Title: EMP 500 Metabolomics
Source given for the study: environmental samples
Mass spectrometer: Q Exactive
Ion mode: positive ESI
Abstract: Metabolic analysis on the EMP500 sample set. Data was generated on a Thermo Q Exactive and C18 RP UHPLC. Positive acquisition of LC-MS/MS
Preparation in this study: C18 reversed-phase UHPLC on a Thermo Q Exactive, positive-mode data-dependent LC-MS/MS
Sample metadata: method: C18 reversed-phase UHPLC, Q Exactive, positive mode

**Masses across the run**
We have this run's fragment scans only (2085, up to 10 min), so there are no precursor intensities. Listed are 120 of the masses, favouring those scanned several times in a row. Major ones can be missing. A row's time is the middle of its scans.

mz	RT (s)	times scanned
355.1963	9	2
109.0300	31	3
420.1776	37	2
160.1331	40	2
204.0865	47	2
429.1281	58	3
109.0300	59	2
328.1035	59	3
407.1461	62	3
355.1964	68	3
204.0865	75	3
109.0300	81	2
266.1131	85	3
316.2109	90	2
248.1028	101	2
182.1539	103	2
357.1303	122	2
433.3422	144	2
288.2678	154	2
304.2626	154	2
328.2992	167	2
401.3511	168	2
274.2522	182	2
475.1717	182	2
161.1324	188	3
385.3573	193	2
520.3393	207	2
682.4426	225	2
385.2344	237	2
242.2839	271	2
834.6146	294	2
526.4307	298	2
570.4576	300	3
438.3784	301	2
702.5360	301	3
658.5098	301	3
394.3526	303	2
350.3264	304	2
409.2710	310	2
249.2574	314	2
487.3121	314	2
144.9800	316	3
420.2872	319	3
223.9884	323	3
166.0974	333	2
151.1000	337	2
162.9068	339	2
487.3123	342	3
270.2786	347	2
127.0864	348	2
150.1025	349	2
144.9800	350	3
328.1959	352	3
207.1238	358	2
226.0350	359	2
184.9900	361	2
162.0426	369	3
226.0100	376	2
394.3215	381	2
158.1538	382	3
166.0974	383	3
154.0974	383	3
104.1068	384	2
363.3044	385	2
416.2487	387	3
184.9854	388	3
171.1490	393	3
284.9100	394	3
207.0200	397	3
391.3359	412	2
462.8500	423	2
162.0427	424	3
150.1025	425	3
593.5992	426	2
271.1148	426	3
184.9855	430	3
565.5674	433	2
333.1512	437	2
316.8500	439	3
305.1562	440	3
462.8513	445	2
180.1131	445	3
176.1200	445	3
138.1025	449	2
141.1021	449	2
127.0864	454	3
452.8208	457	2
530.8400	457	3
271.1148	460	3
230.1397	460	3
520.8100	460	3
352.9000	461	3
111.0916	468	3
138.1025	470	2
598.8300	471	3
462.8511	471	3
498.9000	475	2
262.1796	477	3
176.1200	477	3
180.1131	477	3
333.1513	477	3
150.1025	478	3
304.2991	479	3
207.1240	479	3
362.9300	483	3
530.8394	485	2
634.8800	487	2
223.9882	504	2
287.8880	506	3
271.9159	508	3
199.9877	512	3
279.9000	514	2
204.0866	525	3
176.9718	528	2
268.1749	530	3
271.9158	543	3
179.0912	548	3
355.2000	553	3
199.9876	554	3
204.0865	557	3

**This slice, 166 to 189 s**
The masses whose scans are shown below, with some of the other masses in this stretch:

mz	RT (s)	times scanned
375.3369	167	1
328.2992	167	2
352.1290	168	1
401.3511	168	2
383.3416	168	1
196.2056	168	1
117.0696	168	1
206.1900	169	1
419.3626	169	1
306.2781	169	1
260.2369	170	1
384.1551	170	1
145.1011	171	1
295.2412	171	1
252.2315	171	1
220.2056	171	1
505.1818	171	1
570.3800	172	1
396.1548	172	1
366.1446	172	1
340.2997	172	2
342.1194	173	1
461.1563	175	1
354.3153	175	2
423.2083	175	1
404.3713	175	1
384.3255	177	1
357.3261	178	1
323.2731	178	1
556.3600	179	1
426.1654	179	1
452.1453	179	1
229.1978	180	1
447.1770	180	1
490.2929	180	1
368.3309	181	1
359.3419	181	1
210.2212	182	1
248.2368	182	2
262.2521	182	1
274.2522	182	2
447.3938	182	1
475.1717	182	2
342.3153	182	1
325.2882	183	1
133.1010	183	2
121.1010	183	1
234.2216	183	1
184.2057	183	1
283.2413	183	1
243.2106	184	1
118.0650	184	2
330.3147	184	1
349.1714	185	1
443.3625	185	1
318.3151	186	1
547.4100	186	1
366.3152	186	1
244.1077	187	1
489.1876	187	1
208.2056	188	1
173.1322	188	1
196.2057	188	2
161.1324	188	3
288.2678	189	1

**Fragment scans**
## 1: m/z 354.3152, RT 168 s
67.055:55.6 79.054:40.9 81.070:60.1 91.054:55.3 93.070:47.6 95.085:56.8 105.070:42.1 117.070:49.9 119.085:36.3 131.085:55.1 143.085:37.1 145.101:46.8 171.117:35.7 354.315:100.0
The ion is best explained as C25H40N+.
Peak formulas, by exact mass:
67.055 = C5H7+
79.054 = C6H7+
81.070 = C6H9+
91.054 = C7H7+
93.070 = C7H9+
95.085 = C7H11+
105.070 = C8H9+
117.070 = C9H9+
119.085 = C9H11+
131.085 = C10H11+
143.085 = C11H11+
145.101 = C11H13+
171.117 = C13H15+
354.315 = C25H40N+ precursor

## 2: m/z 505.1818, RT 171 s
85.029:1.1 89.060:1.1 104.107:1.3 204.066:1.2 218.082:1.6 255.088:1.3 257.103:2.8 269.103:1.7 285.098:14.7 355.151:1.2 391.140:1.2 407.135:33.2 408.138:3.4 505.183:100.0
Ranked ion formulas (unconfirmed): C25H33N2O5S2+ 0.11. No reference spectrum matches.

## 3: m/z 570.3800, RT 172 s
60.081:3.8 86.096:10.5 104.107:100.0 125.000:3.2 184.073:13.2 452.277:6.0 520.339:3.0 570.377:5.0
Fragments with one fitting formula: 104.107 C5H14NO+, 86.096 C5H12N+. Often a marker: 104.107 (choline); isomers are possible. Ranked ion formulas (unconfirmed): C34H52NO6+ 0.21. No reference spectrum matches.

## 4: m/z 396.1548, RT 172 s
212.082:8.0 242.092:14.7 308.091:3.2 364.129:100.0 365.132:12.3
Losses from the precursor: CH4O to 364.129. Ranked ion formulas (unconfirmed): C21H22N3O5+ 0.81. The first would be C21H21N3O5 as [M+H]+. Under C21H22N3O5+: assigned product ions: 364.129 C20H18N3O4+, 242.092 C13H12N3O2+, 212.082 C12H10N3O+. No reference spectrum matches.

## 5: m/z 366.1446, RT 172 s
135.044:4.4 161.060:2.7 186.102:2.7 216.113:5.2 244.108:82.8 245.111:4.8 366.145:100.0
[M+H]+ of C20H19N3O4; best candidate, uncertain: Leucettamine A, Cn1c(Cc2ccc3c(c2)OCO3)c(Cc2ccc3c(c2)OCO3)[nH]c1=N. Likely class: Benzodioxoles.
Candidates for C20H19N3O4 [M+H]+, with the chance of each:
Leucettamine A, Cn1c(Cc2ccc3c(c2)OCO3)c(Cc2ccc3c(c2)OCO3)[nH]c1=N (0.68)
other (0.32)
Peak formulas, by exact mass:
135.044 = C8H7O2+
216.113 = C12H14N3O+
244.108 = C13H14N3O2+
366.145 = C20H20N3O4+ precursor

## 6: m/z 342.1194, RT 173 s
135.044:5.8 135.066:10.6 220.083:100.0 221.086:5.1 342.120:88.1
Tentatively clathridine A, CN1C(=O)N=C(Nc2nc(Cc3ccc4c(c3)OCO4)cn2C)C1=O or a related isomer (C16H15N5O4, [M+H]+).
Candidates for C16H15N5O4 [M+H]+, with the chance of each:
clathridine A, CN1C(=O)N=C(Nc2nc(Cc3ccc4c(c3)OCO4)cn2C)C1=O (0.41)
CNC1=NC(=Nc2nc(Cc3ccc4c(c3)OCO4)cn2C)C(=O)O1 (0.20)
other (0.39)
Peak formulas, by exact mass:
135.044 = C8H7O2+
135.066 = C6H7N4+
220.083 = C9H10N5O2+
342.120 = C16H16N5O4+ precursor

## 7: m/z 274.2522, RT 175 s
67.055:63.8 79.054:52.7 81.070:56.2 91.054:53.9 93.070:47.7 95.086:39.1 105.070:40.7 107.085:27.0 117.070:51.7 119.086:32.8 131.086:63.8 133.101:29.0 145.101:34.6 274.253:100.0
The ion is C19H32N+.
Candidates for C19H31N [M+H]+, with the chance of each:
nonadeca-4,7,10,13,16-pentaen-1-amine, CCC=CCC=CCC=CCC=CCC=CCCCN (0.41)
CCCCCC=CC1(C=CCCCCN)C=CCC=C1 (0.06)
other (0.53)
Peak formulas, by exact mass:
67.055 = C5H7+
79.054 = C6H7+
81.070 = C6H9+
91.054 = C7H7+
93.070 = C7H9+
95.086 = C7H11+
105.070 = C8H9+
107.085 = C8H11+
117.070 = C9H9+
119.086 = C9H11+
131.086 = C10H11+
133.101 = C10H13+
145.101 = C11H13+
274.253 = C19H32N+ precursor

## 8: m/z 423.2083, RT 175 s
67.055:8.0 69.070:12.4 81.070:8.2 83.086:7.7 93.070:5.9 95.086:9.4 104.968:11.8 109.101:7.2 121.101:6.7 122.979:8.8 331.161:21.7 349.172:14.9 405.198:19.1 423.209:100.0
Losses from the precursor: H2O to 405.198. Fragments with one fitting formula: 121.101 C9H13+, 109.101 C8H13+, 95.086 C7H11+, 93.070 C7H9+, 83.086 C6H11+, 81.070 C6H9+, 69.070 C5H9+, 67.055 C5H7+. No formula scored well. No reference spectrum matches.

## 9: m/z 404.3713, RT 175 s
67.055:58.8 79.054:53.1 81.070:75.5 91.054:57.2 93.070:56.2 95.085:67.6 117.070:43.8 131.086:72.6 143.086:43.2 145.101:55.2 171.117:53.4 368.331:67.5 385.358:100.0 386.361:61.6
Losses from the precursor: H2O to 386.361. Fragments with one fitting formula: 171.117 C13H15+, 145.101 C11H13+, 143.086 C11H11+, 131.086 C10H11+, 117.070 C9H9+, 95.085 C7H11+, 93.070 C7H9+, 91.054 C7H7+, 81.070 C6H9+, 79.054 C6H7+, 67.055 C5H7+. Often a marker: 91.054 (benzyl or tropylium); isomers are possible. No formula scored well. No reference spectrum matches.

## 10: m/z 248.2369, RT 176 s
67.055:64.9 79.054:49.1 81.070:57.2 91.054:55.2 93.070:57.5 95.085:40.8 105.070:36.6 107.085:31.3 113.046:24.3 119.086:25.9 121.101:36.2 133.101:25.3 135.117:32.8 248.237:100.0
The ion is C17H30N+.
Peak formulas, by exact mass:
67.055 = C5H7+
79.054 = C6H7+
81.070 = C6H9+
91.054 = C7H7+
93.070 = C7H9+
95.085 = C7H11+
105.070 = C8H9+
107.085 = C8H11+
119.086 = C9H11+
121.101 = C9H13+
133.101 = C10H13+
135.117 = C10H15+
248.237 = C17H30N+ precursor

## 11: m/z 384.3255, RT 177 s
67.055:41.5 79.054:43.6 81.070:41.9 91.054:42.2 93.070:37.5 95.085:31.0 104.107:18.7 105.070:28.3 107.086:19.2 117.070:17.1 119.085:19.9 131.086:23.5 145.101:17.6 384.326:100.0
The ion is C26H42NO+.
Peak formulas, by exact mass:
67.055 = C5H7+
79.054 = C6H7+
81.070 = C6H9+
91.054 = C7H7+
93.070 = C7H9+
95.085 = C7H11+
104.107 = C5H14NO+
105.070 = C8H9+
107.086 = C8H11+
117.070 = C9H9+
119.085 = C9H11+
131.086 = C10H11+
145.101 = C11H13+
384.326 = C26H42NO+ precursor

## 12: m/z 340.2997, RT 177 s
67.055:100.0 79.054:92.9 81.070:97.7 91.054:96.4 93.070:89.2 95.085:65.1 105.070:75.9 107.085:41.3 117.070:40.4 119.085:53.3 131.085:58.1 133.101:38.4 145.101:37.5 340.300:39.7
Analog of Conessine (CC1C2CCC3C4CC=C5CC(N(C)C)CCC5(C)C4CCC32CN1C); mass difference -17.0265, -H3N. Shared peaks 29, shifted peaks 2. That gives C24H38N+. Likely change: ammonia lost, in the source or from an ammonium adduct. Treat the relationship as a lead only.
Peak formulas, by exact mass:
67.055 = C5H7+
79.054 = C6H7+
81.070 = C6H9+
91.054 = C7H7+
93.070 = C7H9+
95.085 = C7H11+
105.070 = C8H9+
107.085 = C8H11+
117.070 = C9H9+
119.085 = C9H11+
131.085 = C10H11+
133.101 = C10H13+
145.101 = C11H13+
340.300 = C24H38N+ precursor

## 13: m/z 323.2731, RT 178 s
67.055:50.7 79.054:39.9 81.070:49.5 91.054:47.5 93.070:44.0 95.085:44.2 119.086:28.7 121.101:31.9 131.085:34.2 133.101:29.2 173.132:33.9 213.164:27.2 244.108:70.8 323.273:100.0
Best ion formula, uncertain: C24H35+. This spectrum alone may not be enough to confirm it.
Peak formulas, by exact mass:
67.055 = C5H7+
79.054 = C6H7+
81.070 = C6H9+
91.054 = C7H7+
93.070 = C7H9+
95.085 = C7H11+
119.086 = C9H11+
121.101 = C9H13+
131.085 = C10H11+
133.101 = C10H13+
173.132 = C13H17+
213.164 = C16H21+
323.273 = C24H35+ precursor

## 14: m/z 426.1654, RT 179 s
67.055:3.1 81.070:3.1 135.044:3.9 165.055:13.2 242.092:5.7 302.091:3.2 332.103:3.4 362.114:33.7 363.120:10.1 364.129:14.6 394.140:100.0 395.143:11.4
C22H24N3O6+; most likely C22H23N3O6 as [M+H]+. No structure assigned.
Peak formulas, by exact mass:
165.055 = C9H9O3+
242.092 = C13H12N3O2+
362.114 = C20H16N3O4+
364.129 = C20H18N3O4+ (loss of C2H6O2)
394.140 = C21H20N3O5+ (loss of CH4O)

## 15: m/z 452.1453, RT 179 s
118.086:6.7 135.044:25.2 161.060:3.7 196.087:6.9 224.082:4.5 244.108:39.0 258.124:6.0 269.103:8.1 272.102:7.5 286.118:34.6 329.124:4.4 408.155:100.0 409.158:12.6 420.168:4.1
Losses from the precursor: CO2 to 408.155. Fragments with one fitting formula: 118.086 C5H12NO2+. Ranked ion formulas (unconfirmed): C23H22N3O7+ 0.23. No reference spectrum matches.

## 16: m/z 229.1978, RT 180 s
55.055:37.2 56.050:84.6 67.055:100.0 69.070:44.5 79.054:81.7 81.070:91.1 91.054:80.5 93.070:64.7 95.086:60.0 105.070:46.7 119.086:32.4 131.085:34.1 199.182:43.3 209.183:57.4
Fragments with one fitting formula: 69.070 C5H9+, 55.055 C4H7+. No formula scored well. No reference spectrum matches.

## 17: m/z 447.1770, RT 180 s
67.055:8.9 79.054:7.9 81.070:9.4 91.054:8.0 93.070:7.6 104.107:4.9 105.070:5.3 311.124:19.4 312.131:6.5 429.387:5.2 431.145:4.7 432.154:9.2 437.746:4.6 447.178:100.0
Best ion formula, uncertain: C25H28NaO6+.
Peak formulas, by exact mass:
67.055 = C5H7+
79.054 = C6H7+
81.070 = C6H9+
91.054 = C7H7+
93.070 = C7H9+
105.070 = C8H9+
311.124 = C17H20NaO4+
431.145 = C24H24NaO6+ (loss of CH4)
432.154 = C24H25NaO6+•
447.178 = C25H28NaO6+ precursor

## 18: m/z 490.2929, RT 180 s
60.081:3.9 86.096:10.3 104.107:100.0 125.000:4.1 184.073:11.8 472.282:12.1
C24H45NO7P+; most likely C24H44NO7P as [M+H]+. No structure assigned.
Peak formulas, by exact mass:
86.096 = C5H12N+
104.107 = C5H14NO+
125.000 = C2H6O4P+
184.073 = C5H15NO4P+
472.282 = C24H43NO6P+ (loss of H2O)

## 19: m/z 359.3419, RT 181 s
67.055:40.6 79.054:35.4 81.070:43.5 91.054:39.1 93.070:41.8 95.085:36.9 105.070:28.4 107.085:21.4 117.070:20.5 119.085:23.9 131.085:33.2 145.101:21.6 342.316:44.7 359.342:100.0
C24H43N2+; most likely C24H42N2 as [M+H]+. No structure assigned.
Peak formulas, by exact mass:
67.055 = C5H7+
79.054 = C6H7+
81.070 = C6H9+
91.054 = C7H7+
93.070 = C7H9+
95.085 = C7H11+
105.070 = C8H9+
107.085 = C8H11+
117.070 = C9H9+
119.085 = C9H11+
131.085 = C10H11+
145.101 = C11H13+
342.316 = C24H40N+ (loss of NH3)
359.342 = C24H43N2+ precursor

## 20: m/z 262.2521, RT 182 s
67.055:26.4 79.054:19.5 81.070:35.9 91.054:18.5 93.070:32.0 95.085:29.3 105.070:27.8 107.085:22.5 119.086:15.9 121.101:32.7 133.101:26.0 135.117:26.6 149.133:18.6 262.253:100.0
The ion is C18H32N+.
Peak formulas, by exact mass:
67.055 = C5H7+
79.054 = C6H7+
81.070 = C6H9+
91.054 = C7H7+
93.070 = C7H9+
95.085 = C7H11+
105.070 = C8H9+
107.085 = C8H11+
119.086 = C9H11+
121.101 = C9H13+
133.101 = C10H13+
135.117 = C10H15+
149.133 = C11H17+
262.253 = C18H32N+ precursor

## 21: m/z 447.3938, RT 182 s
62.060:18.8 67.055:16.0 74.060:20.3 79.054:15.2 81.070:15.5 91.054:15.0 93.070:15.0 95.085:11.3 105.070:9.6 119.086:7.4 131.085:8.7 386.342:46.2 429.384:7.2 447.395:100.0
Best ion formula, uncertain: C28H51N2O2+.
Peak formulas, by exact mass:
62.060 = C2H8NO+
67.055 = C5H7+
74.060 = C3H8NO+
79.054 = C6H7+
81.070 = C6H9+
91.054 = C7H7+
93.070 = C7H9+
95.085 = C7H11+
105.070 = C8H9+
119.086 = C9H11+
131.085 = C10H11+
386.342 = C26H44NO+ (loss of C2H7NO)
429.384 = C28H49N2O+ (loss of H2O)
447.395 = C28H51N2O2+ precursor

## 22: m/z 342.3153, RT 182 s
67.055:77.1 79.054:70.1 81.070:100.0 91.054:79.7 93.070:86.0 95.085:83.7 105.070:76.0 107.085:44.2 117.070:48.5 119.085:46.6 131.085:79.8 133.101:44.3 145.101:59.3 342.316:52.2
Appears at about the same time as scan 19, and the two masses fit one molecule, C24H42N2, as [M+H]+ there and [M+H-NH3]+ here. That would make the ion C24H40N+.
Peak formulas, by exact mass:
67.055 = C5H7+
79.054 = C6H7+
81.070 = C6H9+
91.054 = C7H7+
93.070 = C7H9+
95.085 = C7H11+
105.070 = C8H9+
107.085 = C8H11+
117.070 = C9H9+
119.085 = C9H11+
131.085 = C10H11+
133.101 = C10H13+
145.101 = C11H13+
342.316 = C24H40N+ precursor

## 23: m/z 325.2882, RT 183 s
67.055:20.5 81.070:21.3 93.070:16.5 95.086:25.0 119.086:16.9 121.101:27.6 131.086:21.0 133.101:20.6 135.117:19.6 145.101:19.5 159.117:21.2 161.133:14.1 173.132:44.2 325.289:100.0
The ion is C24H37+.
Peak formulas, by exact mass:
67.055 = C5H7+
81.070 = C6H9+
93.070 = C7H9+
95.086 = C7H11+
119.086 = C9H11+
121.101 = C9H13+
131.086 = C10H11+
133.101 = C10H13+
135.117 = C10H15+
145.101 = C11H13+
159.117 = C12H15+
161.133 = C12H17+
173.132 = C13H17+
325.289 = C24H37+ precursor

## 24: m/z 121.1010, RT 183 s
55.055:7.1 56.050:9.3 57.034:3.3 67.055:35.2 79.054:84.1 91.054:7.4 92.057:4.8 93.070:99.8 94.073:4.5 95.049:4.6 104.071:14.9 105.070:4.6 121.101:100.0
The ion is C9H13+.
Peak formulas, by exact mass:
55.055 = C4H7+ (loss of C5H6)
67.055 = C5H7+ (loss of C4H6)
79.054 = C6H7+ (loss of C3H6)
91.054 = C7H7+ (loss of C2H6)
93.070 = C7H9+ (loss of C2H4)
105.070 = C8H9+ (loss of CH4)
121.101 = C9H13+ precursor

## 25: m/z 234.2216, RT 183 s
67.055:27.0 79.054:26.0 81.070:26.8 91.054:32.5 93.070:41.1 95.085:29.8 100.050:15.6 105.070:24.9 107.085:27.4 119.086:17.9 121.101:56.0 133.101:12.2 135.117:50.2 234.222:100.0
The ion is C16H28N+.
Peak formulas, by exact mass:
67.055 = C5H7+
79.054 = C6H7+
81.070 = C6H9+
91.054 = C7H7+
93.070 = C7H9+
95.085 = C7H11+
105.070 = C8H9+
107.085 = C8H11+
119.086 = C9H11+
121.101 = C9H13+
133.101 = C10H13+
135.117 = C10H15+ (loss of C6H13N)
234.222 = C16H28N+ precursor

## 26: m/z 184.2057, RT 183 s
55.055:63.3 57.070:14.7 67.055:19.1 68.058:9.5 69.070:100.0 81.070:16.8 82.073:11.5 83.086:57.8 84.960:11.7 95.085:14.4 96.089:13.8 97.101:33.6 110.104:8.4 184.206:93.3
The ion is C12H26N+.
Peak formulas, by exact mass:
55.055 = C4H7+
57.070 = C4H9+
67.055 = C5H7+
69.070 = C5H9+
81.070 = C6H9+
83.086 = C6H11+
95.085 = C7H11+
97.101 = C7H13+ (loss of C5H13N)
184.206 = C12H26N+ precursor

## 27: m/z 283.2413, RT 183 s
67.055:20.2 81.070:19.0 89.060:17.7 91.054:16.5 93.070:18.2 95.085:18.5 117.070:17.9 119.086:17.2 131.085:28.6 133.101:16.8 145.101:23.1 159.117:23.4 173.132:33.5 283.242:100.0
Best ion formula, uncertain: C21H31+.
Peak formulas, by exact mass:
67.055 = C5H7+
81.070 = C6H9+
91.054 = C7H7+
93.070 = C7H9+
95.085 = C7H11+
117.070 = C9H9+
119.086 = C9H11+
131.085 = C10H11+
133.101 = C10H13+
145.101 = C11H13+
159.117 = C12H15+
173.132 = C13H17+
283.242 = C21H31+ precursor

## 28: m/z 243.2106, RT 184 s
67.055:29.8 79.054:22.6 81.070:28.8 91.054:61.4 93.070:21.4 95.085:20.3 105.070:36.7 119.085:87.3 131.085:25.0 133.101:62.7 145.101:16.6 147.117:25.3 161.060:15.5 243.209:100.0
Ranked ion formulas (unconfirmed): C18H27+ 0.84. Under C18H27+: fragment formulas: 147.117 C11H15+, 145.101 C11H13+, 133.101 C10H13+, 131.085 C10H11+, 119.085 C9H11+, 105.070 C8H9+, 95.085 C7H11+, 93.070 C7H9+, 91.054 C7H7+, 81.070 C6H9+, 79.054 C6H7+, 67.055 C5H7+. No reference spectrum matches.

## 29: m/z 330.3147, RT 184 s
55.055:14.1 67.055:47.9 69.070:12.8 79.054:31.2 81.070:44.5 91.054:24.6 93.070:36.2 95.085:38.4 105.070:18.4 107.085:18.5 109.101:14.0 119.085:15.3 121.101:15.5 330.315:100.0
Best ion formula, uncertain: C23H40N+.
Peak formulas, by exact mass:
55.055 = C4H7+
67.055 = C5H7+
69.070 = C5H9+
79.054 = C6H7+
81.070 = C6H9+
91.054 = C7H7+
93.070 = C7H9+
95.085 = C7H11+
105.070 = C8H9+
107.085 = C8H11+
109.101 = C8H13+
119.085 = C9H11+
121.101 = C9H13+
330.315 = C23H40N+ precursor

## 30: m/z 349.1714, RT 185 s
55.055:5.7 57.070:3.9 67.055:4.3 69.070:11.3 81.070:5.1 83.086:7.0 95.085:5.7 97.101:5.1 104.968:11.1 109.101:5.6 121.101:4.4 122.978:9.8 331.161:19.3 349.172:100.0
Losses from the precursor: H2O to 331.161. Fragments with one fitting formula: 121.101 C9H13+, 109.101 C8H13+, 97.101 C7H13+, 95.085 C7H11+, 83.086 C6H11+, 81.070 C6H9+, 69.070 C5H9+, 67.055 C5H7+, 57.070 C4H9+, 55.055 C4H7+. No formula scored well. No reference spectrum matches.

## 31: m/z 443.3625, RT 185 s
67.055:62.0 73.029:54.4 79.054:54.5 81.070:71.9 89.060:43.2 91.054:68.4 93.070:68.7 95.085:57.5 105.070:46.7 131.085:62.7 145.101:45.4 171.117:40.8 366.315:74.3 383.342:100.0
Best ion formula, uncertain: C28H47N2O2+.
Peak formulas, by exact mass:
67.055 = C5H7+
73.029 = C3H5O2+
79.054 = C6H7+
81.070 = C6H9+
91.054 = C7H7+
93.070 = C7H9+
95.085 = C7H11+
105.070 = C8H9+
131.085 = C10H11+
145.101 = C11H13+
171.117 = C13H15+
366.315 = C26H40N+ (loss of C2H7NO2)
383.342 = C26H43N2+ (loss of C2H4O2)

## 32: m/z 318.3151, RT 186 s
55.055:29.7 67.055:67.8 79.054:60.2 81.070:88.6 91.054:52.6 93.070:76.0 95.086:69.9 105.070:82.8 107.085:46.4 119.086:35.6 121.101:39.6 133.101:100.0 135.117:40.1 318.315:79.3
The ion is C22H40N+.
Peak formulas, by exact mass:
55.055 = C4H7+
67.055 = C5H7+
79.054 = C6H7+
81.070 = C6H9+
91.054 = C7H7+
93.070 = C7H9+
95.086 = C7H11+
105.070 = C8H9+
107.085 = C8H11+
119.086 = C9H11+
121.101 = C9H13+
133.101 = C10H13+
135.117 = C10H15+
318.315 = C22H40N+ precursor

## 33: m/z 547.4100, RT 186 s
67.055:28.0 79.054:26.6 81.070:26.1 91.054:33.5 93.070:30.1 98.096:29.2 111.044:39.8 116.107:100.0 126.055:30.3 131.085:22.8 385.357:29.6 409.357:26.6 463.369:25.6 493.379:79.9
C32H55N2O5+; most likely C32H54N2O5 as [M+H]+. No structure assigned.
Peak formulas, by exact mass:
67.055 = C5H7+
79.054 = C6H7+
81.070 = C6H9+
91.054 = C7H7+
93.070 = C7H9+
98.096 = C6H12N+
111.044 = C6H7O2+
116.107 = C6H14NO+
126.055 = C6H8NO2+
131.085 = C10H11+
385.357 = C26H45N2+
409.357 = C28H45N2+
463.369 = C31H47N2O+
493.379 = C32H49N2O2+ (loss of 3 H2O)

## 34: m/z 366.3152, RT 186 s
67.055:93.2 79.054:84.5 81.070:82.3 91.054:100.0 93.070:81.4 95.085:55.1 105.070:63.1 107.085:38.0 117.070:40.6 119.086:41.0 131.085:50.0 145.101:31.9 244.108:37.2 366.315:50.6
Ranked ion formulas (unconfirmed): C26H40N+ 0.85. Under C26H40N+: assigned ions: 145.101 C11H13+, 131.085 C10H11+, 119.086 C9H11+, 117.070 C9H9+, 107.085 C8H11+, 105.070 C8H9+, 95.085 C7H11+, 93.070 C7H9+, 91.054 C7H7+, 81.070 C6H9+, 79.054 C6H7+, 67.055 C5H7+. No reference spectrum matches.

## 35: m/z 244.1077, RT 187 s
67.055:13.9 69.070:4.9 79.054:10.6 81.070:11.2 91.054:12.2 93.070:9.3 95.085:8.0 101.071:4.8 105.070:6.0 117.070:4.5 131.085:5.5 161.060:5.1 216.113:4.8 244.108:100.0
Best ion formula, uncertain: C13H14N3O2+.
Peak formulas, by exact mass:
67.055 = C5H7+
69.070 = C5H9+
79.054 = C6H7+
81.070 = C6H9+
91.054 = C7H7+
93.070 = C7H9+
95.085 = C7H11+
101.071 = C4H9N2O+
105.070 = C8H9+
117.070 = C9H9+
131.085 = C10H11+
161.060 = C10H9O2+ (loss of C3H5N3)
216.113 = C12H14N3O+ (loss of CO)
244.108 = C13H14N3O2+ precursor

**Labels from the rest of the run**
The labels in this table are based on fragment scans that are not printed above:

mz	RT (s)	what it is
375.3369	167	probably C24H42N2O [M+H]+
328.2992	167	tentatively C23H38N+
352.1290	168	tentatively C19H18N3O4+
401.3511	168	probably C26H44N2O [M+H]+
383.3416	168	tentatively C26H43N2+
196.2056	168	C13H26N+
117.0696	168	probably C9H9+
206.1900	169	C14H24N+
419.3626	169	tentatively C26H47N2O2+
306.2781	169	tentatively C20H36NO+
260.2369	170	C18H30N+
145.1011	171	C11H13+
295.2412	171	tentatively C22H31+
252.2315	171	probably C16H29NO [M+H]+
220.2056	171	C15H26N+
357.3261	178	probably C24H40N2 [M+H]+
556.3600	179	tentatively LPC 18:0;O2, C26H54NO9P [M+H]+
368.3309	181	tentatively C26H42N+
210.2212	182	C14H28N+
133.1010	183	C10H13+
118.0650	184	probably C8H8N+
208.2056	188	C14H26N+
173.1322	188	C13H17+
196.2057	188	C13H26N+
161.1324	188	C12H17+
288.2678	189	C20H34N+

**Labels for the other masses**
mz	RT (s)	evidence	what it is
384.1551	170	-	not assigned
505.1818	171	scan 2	not assigned
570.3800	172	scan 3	not assigned
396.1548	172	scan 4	not assigned
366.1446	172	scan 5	tentatively Leucettamine A, C20H19N3O4 [M+H]+
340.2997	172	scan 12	C24H38N+
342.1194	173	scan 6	tentatively clathridine A or an isomer, C16H15N5O4 [M+H]+
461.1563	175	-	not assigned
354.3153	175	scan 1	C25H40N+
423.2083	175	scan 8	not assigned
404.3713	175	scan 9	not assigned
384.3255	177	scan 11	C26H42NO+
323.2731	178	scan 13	tentatively C24H35+
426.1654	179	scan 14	probably C22H23N3O6 [M+H]+
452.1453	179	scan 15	not assigned
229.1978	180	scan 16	not assigned
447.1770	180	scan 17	tentatively C25H28NaO6+
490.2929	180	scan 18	probably C24H44NO7P [M+H]+
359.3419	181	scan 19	probably C24H42N2 [M+H]+
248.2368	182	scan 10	C17H30N+
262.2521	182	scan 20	C18H32N+
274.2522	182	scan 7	C19H32N+
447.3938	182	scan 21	tentatively C28H51N2O2+
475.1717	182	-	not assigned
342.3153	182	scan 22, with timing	probably [M+H-NH3]+ of the molecule that gives 359.3419 (C24H42N2)
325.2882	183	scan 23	C24H37+
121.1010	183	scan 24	C9H13+
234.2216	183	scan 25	C16H28N+
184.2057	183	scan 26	C12H26N+
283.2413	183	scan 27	tentatively C21H31+
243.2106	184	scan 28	not assigned
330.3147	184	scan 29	tentatively C23H40N+
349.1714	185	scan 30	not assigned
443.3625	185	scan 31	tentatively C28H47N2O2+
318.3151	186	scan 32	C22H40N+
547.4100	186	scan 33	probably C32H54N2O5 [M+H]+
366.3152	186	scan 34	not assigned
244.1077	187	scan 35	tentatively C13H14N3O2+
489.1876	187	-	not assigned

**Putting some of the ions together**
- At 181 s, 2 masses probably come from one molecule, C24H42N2: 359.3419 [M+H]+ and 342.3153 [M+H-NH3]+.